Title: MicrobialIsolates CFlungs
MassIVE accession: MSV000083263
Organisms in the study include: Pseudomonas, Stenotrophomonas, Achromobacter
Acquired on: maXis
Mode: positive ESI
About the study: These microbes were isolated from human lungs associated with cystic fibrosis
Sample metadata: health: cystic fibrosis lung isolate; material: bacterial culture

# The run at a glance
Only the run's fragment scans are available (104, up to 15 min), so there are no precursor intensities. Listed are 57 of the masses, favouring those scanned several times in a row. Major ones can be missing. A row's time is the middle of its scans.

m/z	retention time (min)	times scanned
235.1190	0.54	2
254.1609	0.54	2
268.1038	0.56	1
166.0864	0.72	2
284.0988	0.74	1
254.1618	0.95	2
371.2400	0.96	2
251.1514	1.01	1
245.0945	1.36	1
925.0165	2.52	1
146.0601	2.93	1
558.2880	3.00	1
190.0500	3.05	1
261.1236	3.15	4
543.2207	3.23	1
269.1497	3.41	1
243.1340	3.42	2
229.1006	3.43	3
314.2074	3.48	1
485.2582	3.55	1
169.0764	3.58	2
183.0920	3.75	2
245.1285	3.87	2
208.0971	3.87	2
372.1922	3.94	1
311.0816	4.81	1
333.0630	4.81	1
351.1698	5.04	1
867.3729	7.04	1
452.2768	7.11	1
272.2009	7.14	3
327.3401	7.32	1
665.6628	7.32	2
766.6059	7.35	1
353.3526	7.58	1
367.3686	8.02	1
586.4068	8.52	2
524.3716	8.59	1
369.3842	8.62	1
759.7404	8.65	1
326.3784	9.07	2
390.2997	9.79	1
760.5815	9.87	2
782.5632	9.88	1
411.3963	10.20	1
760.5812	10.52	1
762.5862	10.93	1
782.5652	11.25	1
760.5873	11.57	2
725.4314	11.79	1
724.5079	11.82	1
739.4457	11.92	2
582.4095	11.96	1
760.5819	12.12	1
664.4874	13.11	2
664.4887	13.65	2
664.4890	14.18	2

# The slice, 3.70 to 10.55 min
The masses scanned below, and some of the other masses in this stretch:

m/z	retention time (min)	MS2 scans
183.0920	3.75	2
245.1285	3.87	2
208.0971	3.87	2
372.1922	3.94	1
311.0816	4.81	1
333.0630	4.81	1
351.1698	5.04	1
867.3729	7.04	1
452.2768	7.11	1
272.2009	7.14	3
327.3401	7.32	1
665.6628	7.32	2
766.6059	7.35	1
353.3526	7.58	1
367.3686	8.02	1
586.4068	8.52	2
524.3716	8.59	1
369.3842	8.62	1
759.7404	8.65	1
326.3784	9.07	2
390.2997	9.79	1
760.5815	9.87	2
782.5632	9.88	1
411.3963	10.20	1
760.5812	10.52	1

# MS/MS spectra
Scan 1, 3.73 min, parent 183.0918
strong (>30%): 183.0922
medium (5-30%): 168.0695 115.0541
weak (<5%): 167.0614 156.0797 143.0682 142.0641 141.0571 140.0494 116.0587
Harman, Cc1nccc2c1[nH]c1ccccc12; C12H10N2, [M+H]+. No standard was run. (p = 0.92). Class: Harmala alkaloids.
Annotated peaks: 115.0541 = C9H7+ (C3H4N2 lost); 140.0494 = C10H6N+ (C2H5N lost); 142.0641 = C10H8N+ (C2H3N lost); 156.0797 = C11H10N+ (HCN lost); 167.0614 = C11H7N2+ (CH4 lost); 183.0922 = C12H11N2+ precursor
Possible structures for C12H10N2 [M+H]+ (probability): Harman, Cc1nccc2c1[nH]c1ccccc12: 0.92; not listed: 0.08

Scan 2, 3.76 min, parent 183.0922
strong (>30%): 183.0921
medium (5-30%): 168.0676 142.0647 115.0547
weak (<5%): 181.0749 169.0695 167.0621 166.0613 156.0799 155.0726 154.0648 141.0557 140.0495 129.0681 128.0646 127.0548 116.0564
Ion formula C12H11N2+; adduct and structure open. (p = 1.00). Class: Harmala alkaloids.
Annotated peaks: 115.0547 = C9H7+ (C3H4N2 lost); 127.0548 = C10H7+ (C2H4N2 lost); 140.0495 = C10H6N+ (C2H5N lost); 142.0647 = C10H8N+ (C2H3N lost); 154.0648 = C11H8N+ (CH3N lost); 156.0799 = C11H10N+ (HCN lost); 167.0621 = C11H7N2+ (CH4 lost); 183.0921 = C12H11N2+ precursor

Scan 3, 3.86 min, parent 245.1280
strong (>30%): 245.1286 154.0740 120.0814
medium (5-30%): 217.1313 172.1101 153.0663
Likely formula C14H16N2O2 ([M+H]+, ion C14H17N2O2+). (p = 0.97). Class: Carboxylic acids and derivatives.
Annotated peaks: 120.0814 = C8H10N+; 153.0663 = C7H9N2O2+ (C7H8 lost); 245.1286 = C14H17N2O2+ precursor
Possible structures (probability): cyclo(L-Phe-D-Pro), O=C1NC(Cc2ccccc2)C(=O)N2CCCC12 as [M+H]+: 0.44; Prolylyphenylalanine, O=C(O)C(Cc1ccccc1)NC(=O)C1CCCN1 as [M+H-H2O]+: 0.03; not listed: 0.53

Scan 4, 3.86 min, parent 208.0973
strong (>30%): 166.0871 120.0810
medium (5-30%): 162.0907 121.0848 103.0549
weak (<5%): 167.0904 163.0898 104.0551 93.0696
Neutral formula C11H13NO3 ([M+H]+); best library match N-acetylphenylalanine, SMILES CC(=O)NC(Cc1ccccc1)C(=O)O. (Organic acids and derivatives > Carboxylic acids and derivatives).
Annotated peaks: 103.0549 = C8H7+; 120.0810 = C8H10N+ phenylalanine immonium; 162.0907 = C10H12NO+ (CH2O2 lost); 166.0871 = C9H12NO2+ (C2H2O lost)

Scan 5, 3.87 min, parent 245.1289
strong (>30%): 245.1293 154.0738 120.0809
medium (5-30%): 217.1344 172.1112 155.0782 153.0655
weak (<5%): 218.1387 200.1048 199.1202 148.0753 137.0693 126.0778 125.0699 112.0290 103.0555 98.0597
Ion formula C14H17N2O2+; adduct and structure open. (p = 1.00). Class: Carboxylic acids and derivatives.
Annotated peaks: 98.0597 = C5H8NO+; 103.0555 = C8H7+; 120.0809 = C8H10N+; 125.0699 = C6H9N2O+; 148.0753 = C9H10NO+ (C5H7NO lost); 153.0655 = C7H9N2O2+ (C7H8 lost); 172.1112 = C12H14N+ (C2H3NO2 lost); 217.1344 = C13H17N2O+ (CO lost); 245.1293 = C14H17N2O2+ precursor

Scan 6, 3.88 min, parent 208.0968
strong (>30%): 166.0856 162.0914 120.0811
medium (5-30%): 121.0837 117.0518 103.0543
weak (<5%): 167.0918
Level 2: N-acetylphenylalanine | C11H13NO3 | [M+H]+ | CC(=O)NC(Cc1ccccc1)C(=O)O. Compound class: Organic acids and derivatives > Carboxylic acids and derivatives.
Annotated peaks: 103.0543 = C8H7+; 120.0811 = C8H10N+ phenylalanine immonium; 162.0914 = C10H12NO+ (CH2O2 lost); 166.0856 = C9H12NO2+ (C2H2O lost)

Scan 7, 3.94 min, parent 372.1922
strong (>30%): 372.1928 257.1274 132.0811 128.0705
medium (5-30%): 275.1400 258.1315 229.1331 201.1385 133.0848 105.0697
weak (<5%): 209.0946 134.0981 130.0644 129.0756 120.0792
Likely formula C20H25N3O4 ([M+H]+, ion C20H26N3O4+). (p = 0.95). Class: Carboxylic acids and derivatives.
Annotated peaks: 105.0697 = C8H9+; 128.0705 = C6H10NO2+; 132.0811 = C9H10N+; 134.0981 = C9H12N+; 201.1385 = C13H17N2+; 229.1331 = C14H17N2O+; 257.1274 = C15H17N2O2+; 275.1400 = C15H19N2O3+ (C5H7NO lost); 372.1928 = C20H26N3O4+ precursor

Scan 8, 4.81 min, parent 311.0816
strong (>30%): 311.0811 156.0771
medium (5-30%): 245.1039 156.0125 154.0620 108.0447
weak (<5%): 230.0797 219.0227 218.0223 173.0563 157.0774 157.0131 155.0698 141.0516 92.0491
[M+H]+ of C12H14N4O4S, probably Sulfadimethoxine, COc1cc(NS(=O)(=O)c2ccc(N)cc2)nc(OC)n1. (p = 0.78). Class: Benzene and substituted derivatives.
Annotated peaks: 92.0491 = C6H6N+; 108.0447 = C6H6NO+; 154.0620 = C6H8N3O2+; 155.0698 = C8H11O3+; 156.0125 = C6H6NO2S+; 156.0771 = C6H10N3O2+; 157.0774 = C10H9N2+; 173.0563 = C6H9N2O4+; 218.0223 = C6H8N3O4S+ (C6H7N lost); 219.0227 = C10H7N2O2S+ (C2H8N2O2 lost); 245.1039 = C12H13N4O2+ (H2O2S lost); 311.0811 = C12H15N4O4S+ precursor
Possible structures for C12H14N4O4S [M+H]+ (probability): Sulfadimethoxine, COc1cc(NS(=O)(=O)c2ccc(N)cc2)nc(OC)n1: 0.78; sulphamoprine, COc1cc(OC)nc(NS(=O)(=O)c2ccc(N)cc2)n1: 0.09; Sulfadoxine, COc1ncnc(NS(=O)(=O)c2ccc(N)cc2)c1OC: 0.05; not listed: 0.08

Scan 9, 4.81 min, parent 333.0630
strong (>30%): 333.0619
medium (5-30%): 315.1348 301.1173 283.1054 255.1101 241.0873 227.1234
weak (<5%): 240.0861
Appears at about the same time as scan 8, and together they fit one molecule, C12H14N4O4S, as [M+H]+ there and [M+Na]+ here. So this ion is probably C12H14N4NaO4S+.

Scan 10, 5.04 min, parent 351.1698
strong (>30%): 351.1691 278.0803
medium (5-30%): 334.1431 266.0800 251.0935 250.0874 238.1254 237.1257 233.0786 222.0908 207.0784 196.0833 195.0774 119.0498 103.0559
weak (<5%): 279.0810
Likely formula C21H22N2O3 ([M+H]+, ion C21H23N2O3+). (p = 0.79).
Annotated peaks: 103.0559 = C8H7+; 119.0498 = C8H7O+; 195.0774 = C9H11N2O3+; 207.0784 = C10H11N2O3+; 222.0908 = C15H12NO+; 238.1254 = C16H16NO+; 250.0874 = C16H12NO2+; 266.0800 = C16H12NO3+ (C5H11N lost); 278.0803 = C17H12NO3+ (C4H11N lost); 334.1431 = C21H20NO3+ (NH3 lost); 351.1691 = C21H23N2O3+ precursor

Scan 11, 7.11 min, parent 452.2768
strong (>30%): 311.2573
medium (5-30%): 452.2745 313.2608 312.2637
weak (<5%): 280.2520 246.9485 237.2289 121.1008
Level 3: LPE 16:1 | C21H42NO7P | [M+H]+.
Annotated peaks: 311.2573 = C19H35O3+; 452.2745 = C21H43NO7P+ precursor

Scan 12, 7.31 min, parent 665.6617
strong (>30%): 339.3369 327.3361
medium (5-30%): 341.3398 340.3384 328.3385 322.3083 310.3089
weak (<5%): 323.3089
Candidate ion formulas, none certain: C42H85N2O3+ 0.12. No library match.

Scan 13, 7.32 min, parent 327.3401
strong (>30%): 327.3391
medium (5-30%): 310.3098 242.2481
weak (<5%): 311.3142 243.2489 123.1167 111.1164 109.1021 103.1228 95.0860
Candidate ion formulas, none certain: C20H43N2O+ 0.58. Top candidate: [M+H]+ of C20H42N2O. Under C20H43N2O+: fragment formulas: 310.3098 C20H40NO+, 242.2481 C15H32NO+, 123.1167 C9H15+, 109.1021 C8H13+, 103.1228 C5H15N2+, 95.0860 C7H11+. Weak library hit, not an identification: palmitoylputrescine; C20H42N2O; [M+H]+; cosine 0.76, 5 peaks.

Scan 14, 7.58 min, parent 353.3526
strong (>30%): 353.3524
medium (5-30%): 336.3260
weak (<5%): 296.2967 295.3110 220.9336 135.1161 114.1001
Best ion formula, uncertain: C22H45N2O+. (p = 0.86).
Annotated peaks: 135.1161 = C10H15+; 295.3110 = C19H39N2+ (C3H6O lost); 296.2967 = C19H38NO+ (C3H7N lost); 336.3260 = C22H42NO+ (NH3 lost); 353.3524 = C22H45N2O+ precursor

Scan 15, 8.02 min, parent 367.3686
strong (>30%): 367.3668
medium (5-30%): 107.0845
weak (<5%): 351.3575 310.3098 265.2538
Best ion formula, uncertain: C23H47N2O+. (p = 0.84).
Annotated peaks: 107.0845 = C8H11+; 265.2538 = C18H33O+; 310.3098 = C20H40NO+ (C3H7N lost); 367.3668 = C23H47N2O+ precursor

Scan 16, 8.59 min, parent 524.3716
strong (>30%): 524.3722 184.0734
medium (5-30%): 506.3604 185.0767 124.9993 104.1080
Level 3: LPC 18:0 | C26H54NO7P | [M+H]+.
Annotated peaks: 104.1080 = C5H14NO+; 124.9993 = C2H6O4P+; 184.0734 = C5H15NO4P+; 506.3604 = C26H53NO6P+ (H2O lost); 524.3722 = C26H55NO7P+ precursor

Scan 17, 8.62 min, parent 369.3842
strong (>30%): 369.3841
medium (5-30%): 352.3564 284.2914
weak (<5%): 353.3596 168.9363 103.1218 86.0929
Likely formula C23H48N2O ([M+H]+, ion C23H49N2O+).

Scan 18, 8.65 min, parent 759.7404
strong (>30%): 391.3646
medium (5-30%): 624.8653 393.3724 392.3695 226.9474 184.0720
Comes out with scan 17, and the two masses fit one molecule, C23H48N2O, as [M+H]+ there and [2M+Na]+ here. The ion is then C46H96N4NaO2+.
Annotated peaks: 391.3646 = C23H48N2NaO+

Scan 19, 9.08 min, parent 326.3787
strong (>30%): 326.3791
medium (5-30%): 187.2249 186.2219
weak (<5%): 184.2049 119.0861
[M]+ of C22H48N; a weak lead is Didecyl-dimethylammonium, CCCCCCCCCC[N+](C)(C)CCCCCCCCCC or something close to it. (p = 0.58). Class: Organonitrogen compounds.
Annotated peaks: 184.2049 = C12H26N+; 186.2219 = C12H28N+; 326.3791 = C22H48N+ precursor

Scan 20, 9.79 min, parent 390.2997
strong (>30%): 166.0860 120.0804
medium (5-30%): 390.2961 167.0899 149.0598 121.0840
[M+H]+ of C24H39NO3; probably Phe-C15:0, CCCCCCCCCCCCCCC(=O)NC(Cc1ccccc1)C(=O)O or a near isomer. (p = 0.86). Class: Carboxylic acids and derivatives.
Annotated peaks: 120.0804 = C8H10N+; 149.0598 = C9H9O2+; 166.0860 = C9H12NO2+

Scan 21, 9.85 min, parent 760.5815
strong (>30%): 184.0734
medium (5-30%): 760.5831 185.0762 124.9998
PC 34:1, C42H82NO8P, [M+H]+; phosphatidylcholine by its class-specific fragments.
Annotated peaks: 124.9998 = C2H6O4P+; 184.0734 = C5H15NO4P+; 760.5831 = C42H83NO8P+ precursor

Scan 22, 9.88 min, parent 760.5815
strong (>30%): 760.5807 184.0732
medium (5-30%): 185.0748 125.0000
Fragments are those of a phosphatidylcholine. Mass fits PC 34:1, C42H82NO8P, as [M+H]+.
Annotated peaks: 125.0000 = C2H6O4P+; 184.0732 = C5H15NO4P+; 760.5807 = C42H83NO8P+ precursor

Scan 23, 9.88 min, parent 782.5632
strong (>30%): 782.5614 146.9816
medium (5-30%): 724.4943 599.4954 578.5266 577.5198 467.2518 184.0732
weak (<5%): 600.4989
Comes out with scan 21, and the two masses fit one molecule, C42H82NO8P, as [M+H]+ there and [M+Na]+ here. Tentative: PC 34:1 (C42H82NO8P, [M+Na]+). Compound class: phosphatidylcholine.
Annotated peaks: 146.9816 = C2H5NaO4P+; 467.2518 = C23H41NaO6P+; 782.5614 = C42H82NNaO8P+ precursor

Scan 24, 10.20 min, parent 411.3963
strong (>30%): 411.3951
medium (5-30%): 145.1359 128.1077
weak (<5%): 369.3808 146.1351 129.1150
Best ion formula, uncertain: C25H51N2O2+.

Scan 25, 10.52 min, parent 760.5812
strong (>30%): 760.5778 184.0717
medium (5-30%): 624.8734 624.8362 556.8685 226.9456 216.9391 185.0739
[M+H]+ of PC 34:1, C42H82NO8P (rule-based lipid annotation).
Annotated peaks: 184.0717 = C5H15NO4P+; 760.5778 = C42H83NO8P+ precursor

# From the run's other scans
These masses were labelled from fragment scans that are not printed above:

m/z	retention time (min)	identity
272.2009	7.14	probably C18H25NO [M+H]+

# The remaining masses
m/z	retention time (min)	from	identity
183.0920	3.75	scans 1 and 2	Harman, C12H10N2 [M+H]+
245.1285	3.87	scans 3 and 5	probably C14H16N2O2 [M+H]+
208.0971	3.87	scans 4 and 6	putatively N-acetylphenylalanine, C11H13NO3 [M+H]+
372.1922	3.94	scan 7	probably C20H25N3O4 [M+H]+
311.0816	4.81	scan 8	likely Sulfadimethoxine, C12H14N4O4S [M+H]+, often an added standard
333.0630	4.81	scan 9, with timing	probably [M+Na]+ of the molecule that gives 311.0816 (likely Sulfadimethoxine), often an added standard
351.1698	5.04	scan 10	probably C21H22N2O3 [M+H]+
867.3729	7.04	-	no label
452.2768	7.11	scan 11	LPE 16:1, C21H42NO7P [M+H]+
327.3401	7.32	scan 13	no label
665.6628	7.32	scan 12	no label
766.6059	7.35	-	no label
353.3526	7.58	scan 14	tentatively C22H45N2O+
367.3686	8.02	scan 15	tentatively C23H47N2O+
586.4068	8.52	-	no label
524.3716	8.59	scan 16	LPC 18:0, C26H54NO7P [M+H]+
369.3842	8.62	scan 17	probably C23H48N2O [M+H]+
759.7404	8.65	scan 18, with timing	probably [2M+Na]+ of the molecule that gives 369.3842 (C23H48N2O)
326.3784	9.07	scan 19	tentatively Didecyl-dimethylammonium or an isomer, C22H48N [M]+, usually a lab contaminant
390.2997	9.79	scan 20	likely Phe-C15:0 or an isomer, C24H39NO3 [M+H]+
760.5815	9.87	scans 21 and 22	PC 34:1, C42H82NO8P [M+H]+
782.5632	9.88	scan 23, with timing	probably [M+Na]+ of the molecule that gives 760.5815 (PC 34:1)
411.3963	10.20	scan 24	tentatively C25H51N2O2+
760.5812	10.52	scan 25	PC 34:1, C42H82NO8P [M+H]+

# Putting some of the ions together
- At 4.81 min, 2 masses probably come from one molecule, likely Sulfadimethoxine (C12H14N4O4S), often an added standard: 311.0816 [M+H]+ and 333.0630 [M+Na]+.
- At 8.62 min, 2 masses probably come from one molecule, C23H48N2O: 369.3842 [M+H]+ and 759.7404 [2M+Na]+.
- At 9.87 min, 2 masses probably come from one molecule, PC 34:1 (C42H82NO8P): 760.5815 [M+H]+ and 782.5632 [M+Na]+.